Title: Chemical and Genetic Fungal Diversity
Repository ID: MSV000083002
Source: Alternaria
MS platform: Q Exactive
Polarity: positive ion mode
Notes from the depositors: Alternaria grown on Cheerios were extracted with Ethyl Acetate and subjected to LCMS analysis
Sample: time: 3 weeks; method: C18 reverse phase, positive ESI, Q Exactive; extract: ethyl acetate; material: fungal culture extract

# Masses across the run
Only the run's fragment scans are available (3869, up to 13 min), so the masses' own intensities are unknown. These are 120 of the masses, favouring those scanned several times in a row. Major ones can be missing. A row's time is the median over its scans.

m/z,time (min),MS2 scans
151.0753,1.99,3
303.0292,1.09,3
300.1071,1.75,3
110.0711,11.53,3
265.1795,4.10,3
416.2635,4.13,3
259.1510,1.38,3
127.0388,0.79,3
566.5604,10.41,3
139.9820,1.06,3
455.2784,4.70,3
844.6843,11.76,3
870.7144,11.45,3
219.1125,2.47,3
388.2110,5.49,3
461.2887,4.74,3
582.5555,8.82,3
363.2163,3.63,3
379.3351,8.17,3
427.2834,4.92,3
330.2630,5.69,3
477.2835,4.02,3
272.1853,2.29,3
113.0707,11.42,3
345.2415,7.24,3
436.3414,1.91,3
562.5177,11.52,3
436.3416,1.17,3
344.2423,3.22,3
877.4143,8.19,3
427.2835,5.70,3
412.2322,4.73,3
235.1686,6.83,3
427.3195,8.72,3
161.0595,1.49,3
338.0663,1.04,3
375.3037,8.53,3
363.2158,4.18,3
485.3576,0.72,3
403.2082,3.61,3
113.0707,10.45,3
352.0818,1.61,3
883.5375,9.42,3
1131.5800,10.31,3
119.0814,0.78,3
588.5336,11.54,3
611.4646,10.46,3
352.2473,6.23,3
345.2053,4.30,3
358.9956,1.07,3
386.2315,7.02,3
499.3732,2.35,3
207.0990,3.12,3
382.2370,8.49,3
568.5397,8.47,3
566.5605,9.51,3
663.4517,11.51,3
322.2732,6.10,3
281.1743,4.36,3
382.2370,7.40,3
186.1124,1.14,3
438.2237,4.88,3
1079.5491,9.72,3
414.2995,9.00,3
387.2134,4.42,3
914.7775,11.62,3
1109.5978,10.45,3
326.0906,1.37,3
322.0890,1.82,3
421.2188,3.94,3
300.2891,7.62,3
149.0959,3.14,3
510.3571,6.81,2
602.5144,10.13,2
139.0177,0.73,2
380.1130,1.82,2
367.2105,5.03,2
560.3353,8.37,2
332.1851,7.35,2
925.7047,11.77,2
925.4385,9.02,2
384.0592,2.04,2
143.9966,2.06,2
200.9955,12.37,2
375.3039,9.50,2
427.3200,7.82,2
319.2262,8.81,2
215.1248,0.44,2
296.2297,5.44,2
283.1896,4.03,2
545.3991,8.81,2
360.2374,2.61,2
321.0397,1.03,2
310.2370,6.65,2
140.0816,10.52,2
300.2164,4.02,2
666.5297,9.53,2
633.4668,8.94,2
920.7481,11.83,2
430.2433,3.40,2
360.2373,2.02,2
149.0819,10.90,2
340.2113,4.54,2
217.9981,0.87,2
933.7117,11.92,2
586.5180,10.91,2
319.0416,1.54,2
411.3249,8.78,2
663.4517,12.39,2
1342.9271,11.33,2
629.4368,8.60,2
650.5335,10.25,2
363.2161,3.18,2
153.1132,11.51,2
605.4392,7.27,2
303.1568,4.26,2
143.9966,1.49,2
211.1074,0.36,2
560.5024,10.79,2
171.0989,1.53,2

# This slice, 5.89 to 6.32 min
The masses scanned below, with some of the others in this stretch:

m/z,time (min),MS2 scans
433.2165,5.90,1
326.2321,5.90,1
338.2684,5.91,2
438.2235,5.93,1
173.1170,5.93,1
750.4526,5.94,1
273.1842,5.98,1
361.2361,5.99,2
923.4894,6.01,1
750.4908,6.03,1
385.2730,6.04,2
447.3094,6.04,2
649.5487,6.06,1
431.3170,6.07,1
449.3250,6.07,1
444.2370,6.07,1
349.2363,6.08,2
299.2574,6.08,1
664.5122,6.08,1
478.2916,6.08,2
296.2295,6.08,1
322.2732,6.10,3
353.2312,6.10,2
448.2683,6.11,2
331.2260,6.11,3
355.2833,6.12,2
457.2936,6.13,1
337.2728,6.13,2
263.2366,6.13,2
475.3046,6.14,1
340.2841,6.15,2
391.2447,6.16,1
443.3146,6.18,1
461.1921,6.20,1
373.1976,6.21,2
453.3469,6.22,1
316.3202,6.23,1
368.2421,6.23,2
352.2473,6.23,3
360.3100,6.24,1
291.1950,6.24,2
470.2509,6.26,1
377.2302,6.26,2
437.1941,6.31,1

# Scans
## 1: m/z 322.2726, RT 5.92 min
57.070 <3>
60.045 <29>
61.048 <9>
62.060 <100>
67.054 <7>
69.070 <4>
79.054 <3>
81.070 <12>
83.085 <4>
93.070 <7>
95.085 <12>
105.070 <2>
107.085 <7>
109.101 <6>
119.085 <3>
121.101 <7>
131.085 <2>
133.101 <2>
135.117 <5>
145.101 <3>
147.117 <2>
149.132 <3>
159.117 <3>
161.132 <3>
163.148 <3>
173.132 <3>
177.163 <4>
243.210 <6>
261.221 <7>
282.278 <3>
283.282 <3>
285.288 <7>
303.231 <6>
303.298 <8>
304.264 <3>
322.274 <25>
Tentatively the lipid NAE 18:3 (C20H35NO2, [M+H]+). Confidence 0.95.
Peaks:
- 322.274 C20H36NO2+ (precursor)
- 261.221 C18H29O+
- 243.210 C18H27+
- 177.163 C13H21+
- 135.117 C10H15+
- 109.101 C8H13+
- 107.085 C8H11+
- 95.085 C7H11+
- 93.070 C7H9+
- 81.070 C6H9+
- 67.054 C5H7+
- 62.060 C2H8NO+
- 60.045 C2H6NO+

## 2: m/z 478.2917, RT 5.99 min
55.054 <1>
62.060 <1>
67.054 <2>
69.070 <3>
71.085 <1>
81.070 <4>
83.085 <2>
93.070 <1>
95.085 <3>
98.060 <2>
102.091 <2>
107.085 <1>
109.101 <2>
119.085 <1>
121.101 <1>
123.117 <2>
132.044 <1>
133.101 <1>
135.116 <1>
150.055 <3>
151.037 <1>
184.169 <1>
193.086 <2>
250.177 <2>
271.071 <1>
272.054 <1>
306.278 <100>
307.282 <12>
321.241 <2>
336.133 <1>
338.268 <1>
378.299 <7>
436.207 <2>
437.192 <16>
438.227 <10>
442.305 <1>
Tentatively GP-NAE 18:2, CCCCCC=CCC=CCCCCCCCC(=O)NCCOP(=O)(O)OCC(O)CO or a related isomer (C23H44NO7P, [M+H]+). Confidence 0.66.
Peaks:
- 378.299 C23H40NO3+
- 306.278 C20H36NO+

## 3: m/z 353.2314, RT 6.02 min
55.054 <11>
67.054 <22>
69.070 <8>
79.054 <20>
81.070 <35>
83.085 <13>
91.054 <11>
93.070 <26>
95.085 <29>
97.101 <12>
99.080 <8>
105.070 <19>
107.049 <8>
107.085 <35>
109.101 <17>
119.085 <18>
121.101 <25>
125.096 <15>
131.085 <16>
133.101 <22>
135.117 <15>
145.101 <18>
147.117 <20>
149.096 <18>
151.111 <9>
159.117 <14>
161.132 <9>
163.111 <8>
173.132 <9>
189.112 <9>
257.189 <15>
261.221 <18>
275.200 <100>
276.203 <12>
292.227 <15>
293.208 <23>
Likely formula C20H32O5 ([M+H]+, ion C20H33O5+). Confidence 0.74.
Peaks:
- 275.200 C18H27O2+
- 261.221 C18H29O+
- 257.189 C18H25O+
- 189.112 C9H17O4+
- 173.132 C13H17+
- 163.111 C11H15O+
- 161.132 C12H17+
- 159.117 C12H15+
- 151.111 C10H15O+
- 149.096 C10H13O+
- 147.117 C11H15+
- 145.101 C11H13+
- 135.117 C10H15+
- 133.101 C10H13+
- 131.085 C10H11+
- 125.096 C8H13O+
- 119.085 C9H11+
- 109.101 C8H13+
- 107.085 C8H11+
- 107.049 C7H7O+
- 105.070 C8H9+
- 99.080 C6H11O+
- 97.101 C7H13+
- 95.085 C7H11+
- 93.070 C7H9+
- 91.054 C7H7+
- 83.085 C6H11+
- 81.070 C6H9+
- 79.054 C6H7+
- 69.070 C5H9+
- 67.054 C5H7+
- 55.054 C4H7+

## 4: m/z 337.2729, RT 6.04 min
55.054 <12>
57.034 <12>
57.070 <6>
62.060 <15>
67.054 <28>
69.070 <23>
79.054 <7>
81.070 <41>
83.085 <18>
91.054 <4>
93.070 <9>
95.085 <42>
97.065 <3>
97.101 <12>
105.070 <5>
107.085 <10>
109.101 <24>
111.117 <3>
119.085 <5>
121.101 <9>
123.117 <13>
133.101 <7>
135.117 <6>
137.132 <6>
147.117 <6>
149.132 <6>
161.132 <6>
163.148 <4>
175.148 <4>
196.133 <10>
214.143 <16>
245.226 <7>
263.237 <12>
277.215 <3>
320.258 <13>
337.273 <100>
Tentatively the lipid MG 18:2 (C21H38O4, [M+H-H2O]+). Confidence 0.69.
Peaks:
- 337.273 C21H37O3+ (precursor)
- 277.215 C18H29O2+
- 263.237 C18H31O+
- 245.226 C18H29+
- 175.148 C13H19+
- 163.148 C12H19+
- 161.132 C12H17+
- 149.132 C11H17+
- 147.117 C11H15+
- 137.132 C10H17+
- 135.117 C10H15+
- 133.101 C10H13+
- 123.117 C9H15+
- 119.085 C9H11+
- 111.117 C8H15+
- 109.101 C8H13+
- 107.085 C8H11+
- 105.070 C8H9+
- 97.101 C7H13+
- 97.065 C6H9O+
- 95.085 C7H11+
- 93.070 C7H9+
- 91.054 C7H7+
- 83.085 C6H11+
- 81.070 C6H9+
- 79.054 C6H7+
- 69.070 C5H9+
- 67.054 C5H7+
- 57.070 C4H9+
- 57.034 C3H5O+
- 55.054 C4H7+

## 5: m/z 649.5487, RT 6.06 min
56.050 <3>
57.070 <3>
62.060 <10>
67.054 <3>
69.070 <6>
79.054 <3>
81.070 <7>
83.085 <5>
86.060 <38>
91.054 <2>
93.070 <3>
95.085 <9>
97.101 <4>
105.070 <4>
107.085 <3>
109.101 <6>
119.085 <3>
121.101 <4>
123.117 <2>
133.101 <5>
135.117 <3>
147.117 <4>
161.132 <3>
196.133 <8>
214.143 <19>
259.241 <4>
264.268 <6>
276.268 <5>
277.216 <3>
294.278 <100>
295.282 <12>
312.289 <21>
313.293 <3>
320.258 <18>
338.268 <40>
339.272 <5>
Fragments with one fitting formula: 109.101 C8H13+, 95.085 C7H11+, 86.060 C4H8NO+, 81.070 C6H9+, 69.070 C5H9+, 62.060 C2H8NO+. Formula candidates: C39H73N2O5+, score 0.26.

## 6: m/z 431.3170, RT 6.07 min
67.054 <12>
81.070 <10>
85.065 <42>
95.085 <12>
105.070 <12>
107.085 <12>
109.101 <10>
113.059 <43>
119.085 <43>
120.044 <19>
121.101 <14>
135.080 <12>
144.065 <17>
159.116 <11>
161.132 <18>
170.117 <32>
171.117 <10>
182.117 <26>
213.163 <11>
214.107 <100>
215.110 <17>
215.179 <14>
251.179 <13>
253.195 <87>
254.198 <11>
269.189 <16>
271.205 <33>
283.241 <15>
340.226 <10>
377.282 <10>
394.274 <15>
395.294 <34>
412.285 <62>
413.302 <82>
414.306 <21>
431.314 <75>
Ion formula probably C28H39N4+. May be an in-source fragment.

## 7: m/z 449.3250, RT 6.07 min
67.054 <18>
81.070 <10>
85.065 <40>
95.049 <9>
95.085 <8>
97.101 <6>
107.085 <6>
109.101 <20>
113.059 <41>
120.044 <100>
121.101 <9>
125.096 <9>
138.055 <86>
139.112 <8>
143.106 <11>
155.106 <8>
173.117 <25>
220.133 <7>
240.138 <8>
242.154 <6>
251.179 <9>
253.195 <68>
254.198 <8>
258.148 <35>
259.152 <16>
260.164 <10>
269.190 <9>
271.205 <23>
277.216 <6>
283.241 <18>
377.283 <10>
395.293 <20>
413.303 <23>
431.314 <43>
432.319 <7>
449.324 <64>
Ion formula probably C27H45O5+. This scan alone may not settle the call.

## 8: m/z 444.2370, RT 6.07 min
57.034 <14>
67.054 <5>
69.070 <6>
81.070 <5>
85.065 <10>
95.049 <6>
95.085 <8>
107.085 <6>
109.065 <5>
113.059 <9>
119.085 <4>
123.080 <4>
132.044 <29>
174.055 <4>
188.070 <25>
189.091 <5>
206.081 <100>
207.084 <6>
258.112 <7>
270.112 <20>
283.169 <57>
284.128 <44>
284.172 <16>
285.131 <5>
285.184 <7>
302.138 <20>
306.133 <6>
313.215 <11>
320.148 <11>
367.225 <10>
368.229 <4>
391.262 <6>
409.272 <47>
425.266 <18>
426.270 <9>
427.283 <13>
Composition C25H34NO6+; not identified further. Confidence 0.94.
Peaks:
- 367.225 C24H31O3+
- 320.148 C17H22NO5+
- 313.215 C21H29O2+
- 306.133 C16H20NO5+
- 302.138 C17H20NO4+
- 285.184 C19H25O2+
- 284.128 C17H18NO3+
- 283.169 C19H23O2+
- 270.112 C16H16NO3+
- 258.112 C15H16NO3+
- 206.081 C11H12NO3+
- 189.091 C12H13O2+
- 188.070 C11H10NO2+
- 132.044 C8H6NO+
- 113.059 C6H9O2+
- 109.065 C7H9O+
- 107.085 C8H11+
- 95.085 C7H11+
- 95.049 C6H7O+
- 85.065 C5H9O+
- 81.070 C6H9+
- 69.070 C5H9+
- 67.054 C5H7+
- 57.034 C3H5O+

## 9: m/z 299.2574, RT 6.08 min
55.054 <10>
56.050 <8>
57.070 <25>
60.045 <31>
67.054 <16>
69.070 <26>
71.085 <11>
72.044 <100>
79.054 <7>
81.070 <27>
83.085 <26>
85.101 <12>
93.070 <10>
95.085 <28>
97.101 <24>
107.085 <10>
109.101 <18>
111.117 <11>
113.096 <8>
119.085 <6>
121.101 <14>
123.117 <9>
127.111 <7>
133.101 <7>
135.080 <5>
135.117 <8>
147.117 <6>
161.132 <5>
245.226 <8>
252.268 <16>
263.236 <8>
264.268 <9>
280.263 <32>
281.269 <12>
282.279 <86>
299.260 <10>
Likely formula C18H34O3 ([M+H]+, ion C18H35O3+). Much of the strong signal is not assigned to this ion.

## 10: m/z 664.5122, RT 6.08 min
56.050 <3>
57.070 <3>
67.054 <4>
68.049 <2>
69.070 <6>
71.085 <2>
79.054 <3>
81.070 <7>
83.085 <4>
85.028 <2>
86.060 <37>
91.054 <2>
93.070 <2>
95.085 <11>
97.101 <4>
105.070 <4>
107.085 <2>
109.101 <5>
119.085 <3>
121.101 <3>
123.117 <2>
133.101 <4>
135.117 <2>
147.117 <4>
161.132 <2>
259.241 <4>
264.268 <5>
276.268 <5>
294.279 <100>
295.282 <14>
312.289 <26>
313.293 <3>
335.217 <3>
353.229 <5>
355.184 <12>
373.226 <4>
Fragments with one fitting formula: 109.101 C8H13+, 95.085 C7H11+, 86.060 C4H8NO+, 81.070 C6H9+, 69.070 C5H9+.

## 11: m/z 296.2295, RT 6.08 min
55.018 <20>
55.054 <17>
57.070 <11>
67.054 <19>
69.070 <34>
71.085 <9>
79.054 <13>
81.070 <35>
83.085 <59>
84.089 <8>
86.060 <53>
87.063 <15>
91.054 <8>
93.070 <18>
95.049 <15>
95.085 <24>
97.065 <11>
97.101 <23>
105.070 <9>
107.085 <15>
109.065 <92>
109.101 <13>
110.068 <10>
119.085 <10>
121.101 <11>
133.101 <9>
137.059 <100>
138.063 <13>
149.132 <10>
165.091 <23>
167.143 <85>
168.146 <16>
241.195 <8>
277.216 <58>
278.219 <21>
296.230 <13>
Composition C18H31O3+; not identified further. The selected precursor is its M+1 isotope peak. Confidence 0.98.

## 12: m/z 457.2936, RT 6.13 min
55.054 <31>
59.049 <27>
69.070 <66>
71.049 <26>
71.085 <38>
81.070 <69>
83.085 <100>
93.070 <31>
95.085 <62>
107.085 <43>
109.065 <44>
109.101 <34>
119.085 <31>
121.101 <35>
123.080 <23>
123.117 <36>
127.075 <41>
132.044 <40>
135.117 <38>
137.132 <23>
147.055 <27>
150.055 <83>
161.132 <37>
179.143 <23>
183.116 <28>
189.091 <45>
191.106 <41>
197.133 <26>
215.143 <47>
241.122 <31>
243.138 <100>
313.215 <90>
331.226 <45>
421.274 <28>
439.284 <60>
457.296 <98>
Ion formula probably C28H41O5+. Confidence 0.90.
Peaks:
- 457.296 C28H41O5+ (precursor)
- 439.284 C28H39O4+
- 421.274 C28H37O3+
- 331.226 C21H31O3+
- 313.215 C21H29O2+
- 243.138 C16H19O2+
- 241.122 C16H17O2+
- 215.143 C15H19O+
- 197.133 C15H17+
- 191.106 C12H15O2+
- 189.091 C12H13O2+
- 183.116 C14H15+
- 179.143 C12H19O+
- 161.132 C12H17+
- 137.132 C10H17+
- 135.117 C10H15+
- 127.075 C7H11O2+
- 123.117 C9H15+
- 123.080 C8H11O+
- 119.085 C9H11+
- 109.101 C8H13+
- 109.065 C7H9O+
- 107.085 C8H11+
- 95.085 C7H11+
- 93.070 C7H9+
- 83.085 C6H11+
- 81.070 C6H9+
- 71.085 C5H11+
- 71.049 C4H7O+
- 69.070 C5H9+
- 59.049 C3H7O+
- 55.054 C4H7+

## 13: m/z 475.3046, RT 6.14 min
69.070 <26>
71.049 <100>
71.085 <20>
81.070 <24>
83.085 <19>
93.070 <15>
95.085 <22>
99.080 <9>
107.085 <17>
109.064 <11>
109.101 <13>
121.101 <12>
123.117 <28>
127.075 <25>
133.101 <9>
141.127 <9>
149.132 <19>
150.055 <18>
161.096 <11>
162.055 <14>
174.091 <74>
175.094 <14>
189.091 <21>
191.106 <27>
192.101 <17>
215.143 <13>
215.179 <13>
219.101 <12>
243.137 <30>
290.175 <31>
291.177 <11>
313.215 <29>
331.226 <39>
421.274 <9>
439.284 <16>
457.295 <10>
Composition C28H43O6+; not identified further. Confidence 0.96.
Peaks:
- 457.295 C28H41O5+
- 439.284 C28H39O4+
- 421.274 C28H37O3+
- 331.226 C21H31O3+
- 313.215 C21H29O2+
- 243.137 C16H19O2+
- 219.101 C13H15O3+
- 215.179 C16H23+
- 215.143 C15H19O+
- 191.106 C12H15O2+
- 189.091 C12H13O2+
- 161.096 C11H13O+
- 149.132 C11H17+
- 141.127 C9H17O+
- 133.101 C10H13+
- 127.075 C7H11O2+
- 123.117 C9H15+
- 109.101 C8H13+
- 109.064 C7H9O+
- 107.085 C8H11+
- 99.080 C6H11O+
- 95.085 C7H11+
- 93.070 C7H9+
- 83.085 C6H11+
- 81.070 C6H9+
- 71.085 C5H11+
- 71.049 C4H7O+
- 69.070 C5H9+

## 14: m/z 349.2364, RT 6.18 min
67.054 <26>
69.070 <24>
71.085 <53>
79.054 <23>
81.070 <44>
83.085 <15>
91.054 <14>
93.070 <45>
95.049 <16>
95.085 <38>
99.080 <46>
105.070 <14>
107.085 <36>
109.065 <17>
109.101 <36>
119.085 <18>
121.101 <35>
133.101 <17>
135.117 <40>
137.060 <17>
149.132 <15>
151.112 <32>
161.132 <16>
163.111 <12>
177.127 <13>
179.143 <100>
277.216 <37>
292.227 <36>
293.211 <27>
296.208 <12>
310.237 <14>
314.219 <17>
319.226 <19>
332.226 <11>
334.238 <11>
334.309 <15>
Tentatively the lipid FA 21:5;O2 (C21H32O4, [M+H]+). Confidence 0.55.
Peaks:
- 319.226 C20H31O3+
- 293.211 C18H29O3+
- 277.216 C18H29O2+
- 179.143 C12H19O+
- 177.127 C12H17O+
- 163.111 C11H15O+
- 161.132 C12H17+
- 151.112 C10H15O+
- 149.132 C11H17+
- 137.060 C8H9O2+
- 135.117 C10H15+
- 133.101 C10H13+
- 119.085 C9H11+
- 109.101 C8H13+
- 109.065 C7H9O+
- 107.085 C8H11+
- 105.070 C8H9+
- 99.080 C6H11O+
- 95.085 C7H11+
- 95.049 C6H7O+
- 93.070 C7H9+
- 91.054 C7H7+
- 83.085 C6H11+
- 81.070 C6H9+
- 79.054 C6H7+
- 71.085 C5H11+
- 69.070 C5H9+
- 67.054 C5H7+

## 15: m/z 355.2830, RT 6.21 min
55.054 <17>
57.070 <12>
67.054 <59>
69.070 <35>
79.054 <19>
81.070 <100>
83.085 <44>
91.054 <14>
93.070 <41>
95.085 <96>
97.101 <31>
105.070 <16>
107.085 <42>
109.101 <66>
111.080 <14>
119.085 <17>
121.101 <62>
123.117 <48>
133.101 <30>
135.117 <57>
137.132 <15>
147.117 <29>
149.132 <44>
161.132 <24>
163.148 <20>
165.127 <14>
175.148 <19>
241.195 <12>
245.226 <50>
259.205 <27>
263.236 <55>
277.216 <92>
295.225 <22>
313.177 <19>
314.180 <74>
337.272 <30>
Appears at about the same time as scan 4, and the two masses fit one molecule, C21H38O4, as [M+H-H2O]+ there and [M+H]+ here. [M+H]+ of C21H38O4. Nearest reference: MG 18:2; the fit is partial. Double-bond position and branching are not determined.
Peaks:
- 263.236 C18H31O+
- 245.226 C18H29+
- 175.148 C13H19+
- 163.148 C12H19+
- 161.132 C12H17+
- 149.132 C11H17+
- 147.117 C11H15+
- 137.132 C10H17+
- 135.117 C10H15+
- 133.101 C10H13+
- 123.117 C9H15+
- 119.085 C9H11+
- 111.080 C7H11O+
- 109.101 C8H13+
- 107.085 C8H11+
- 105.070 C8H9+
- 97.101 C7H13+
- 95.085 C7H11+
- 93.070 C7H9+
- 91.054 C7H7+
- 83.085 C6H11+
- 81.070 C6H9+
- 79.054 C6H7+

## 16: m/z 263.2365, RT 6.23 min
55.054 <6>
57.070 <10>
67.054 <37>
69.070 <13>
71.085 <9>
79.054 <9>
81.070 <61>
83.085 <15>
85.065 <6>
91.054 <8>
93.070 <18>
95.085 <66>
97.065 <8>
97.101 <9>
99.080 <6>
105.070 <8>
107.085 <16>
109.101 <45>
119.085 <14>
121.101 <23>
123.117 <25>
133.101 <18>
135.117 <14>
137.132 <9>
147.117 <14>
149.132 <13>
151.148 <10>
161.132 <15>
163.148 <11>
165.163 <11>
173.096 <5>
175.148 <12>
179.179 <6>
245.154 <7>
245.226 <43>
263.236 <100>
Appears at about the same time as scan 9, and the two masses fit one molecule, C18H34O3, as [M+H]+ there and [M+H-2H2O]+ here. That would make the ion C18H31O+.
Peaks:
- 263.236 C18H31O+ (precursor)
- 245.226 C18H29+
- 179.179 C13H23+
- 175.148 C13H19+
- 165.163 C12H21+
- 163.148 C12H19+
- 161.132 C12H17+
- 151.148 C11H19+
- 149.132 C11H17+
- 147.117 C11H15+
- 137.132 C10H17+
- 135.117 C10H15+
- 133.101 C10H13+
- 123.117 C9H15+
- 119.085 C9H11+
- 109.101 C8H13+
- 107.085 C8H11+
- 105.070 C8H9+
- 99.080 C6H11O+
- 97.101 C7H13+
- 97.065 C6H9O+
- 95.085 C7H11+
- 93.070 C7H9+
- 91.054 C7H7+
- 85.065 C5H9O+
- 83.085 C6H11+
- 81.070 C6H9+
- 79.054 C6H7+
- 71.085 C5H11+
- 69.070 C5H9+
- 67.054 C5H7+
- 57.070 C4H9+
- 55.054 C4H7+

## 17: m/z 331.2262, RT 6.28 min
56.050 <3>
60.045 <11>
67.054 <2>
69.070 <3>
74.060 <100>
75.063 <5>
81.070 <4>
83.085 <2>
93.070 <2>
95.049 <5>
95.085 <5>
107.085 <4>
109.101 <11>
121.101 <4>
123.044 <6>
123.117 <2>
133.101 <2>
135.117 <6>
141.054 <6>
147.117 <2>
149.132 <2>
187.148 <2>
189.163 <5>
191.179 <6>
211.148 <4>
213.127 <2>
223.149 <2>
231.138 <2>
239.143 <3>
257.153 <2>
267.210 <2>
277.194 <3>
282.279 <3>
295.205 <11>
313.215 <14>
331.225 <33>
Likely formula C21H30O3 ([M+H]+, ion C21H31O3+). Much of the strong signal is not assigned to this ion.

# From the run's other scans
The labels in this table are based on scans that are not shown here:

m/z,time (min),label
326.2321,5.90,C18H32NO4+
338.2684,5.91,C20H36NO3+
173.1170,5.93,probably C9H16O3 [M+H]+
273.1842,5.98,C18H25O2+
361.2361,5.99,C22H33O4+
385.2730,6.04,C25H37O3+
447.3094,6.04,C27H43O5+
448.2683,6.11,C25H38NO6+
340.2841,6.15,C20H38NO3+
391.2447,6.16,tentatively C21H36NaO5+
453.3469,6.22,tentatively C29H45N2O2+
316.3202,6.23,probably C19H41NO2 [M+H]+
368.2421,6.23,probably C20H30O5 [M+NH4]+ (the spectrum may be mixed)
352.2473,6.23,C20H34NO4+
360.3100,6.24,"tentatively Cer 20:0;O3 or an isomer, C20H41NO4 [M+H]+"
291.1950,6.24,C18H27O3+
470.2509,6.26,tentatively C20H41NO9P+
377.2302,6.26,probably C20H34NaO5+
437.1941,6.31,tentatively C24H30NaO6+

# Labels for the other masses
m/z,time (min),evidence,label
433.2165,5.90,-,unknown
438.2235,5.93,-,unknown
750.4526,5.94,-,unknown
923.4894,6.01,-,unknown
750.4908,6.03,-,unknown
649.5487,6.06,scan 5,unknown
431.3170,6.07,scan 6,tentatively C28H39N4+
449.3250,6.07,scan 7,tentatively C27H45O5+
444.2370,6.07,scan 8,C25H34NO6+
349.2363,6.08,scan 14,"tentatively FA 21:5;O2, C21H32O4 [M+H]+"
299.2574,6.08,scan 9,probably C18H34O3 [M+H]+ (the spectrum may be mixed)
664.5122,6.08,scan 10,unknown
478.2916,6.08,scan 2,"tentatively GP-NAE 18:2 or an isomer, C23H44NO7P [M+H]+"
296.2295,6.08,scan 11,perhaps an isotope peak of C18H31O3+
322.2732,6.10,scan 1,"tentatively NAE 18:3, C20H35NO2 [M+H]+"
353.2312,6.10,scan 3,probably C20H32O5 [M+H]+
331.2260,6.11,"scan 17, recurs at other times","probably C21H30O3 [M+H]+ (the spectrum may be mixed) (perhaps background, or a peak's tail)"
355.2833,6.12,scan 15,"tentatively MG 18:2 or an isomer, C21H38O4 [M+H]+"
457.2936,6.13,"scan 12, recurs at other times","tentatively C28H41O5+ (perhaps background, or a peak's tail)"
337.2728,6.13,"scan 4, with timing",probably [M+H-H2O]+ of the molecule that gives 355.2833 (tentatively MG 18:2 or an isomer)
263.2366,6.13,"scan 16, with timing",probably [M+H-2H2O]+ of the molecule that gives 299.2574 (C18H34O3)
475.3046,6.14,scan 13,C28H43O6+
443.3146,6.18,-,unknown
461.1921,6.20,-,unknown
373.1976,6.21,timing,probably [M+Na]+ of the molecule that gives 368.2421 (C20H30O5)

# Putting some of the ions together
- At 6.08 min, 2 masses probably come from one molecule, C18H34O3: 299.2574 [M+H]+ and 263.2366 [M+H-2H2O]+.
- At 6.12 min, 2 masses probably come from one molecule, tentatively MG 18:2 or an isomer (C21H38O4): 355.2833 [M+H]+ and 337.2728 [M+H-H2O]+.
- At 6.23 min, 2 masses probably come from one molecule, C20H30O5: 368.2421 [M+NH4]+ and 373.1976 [M+Na]+.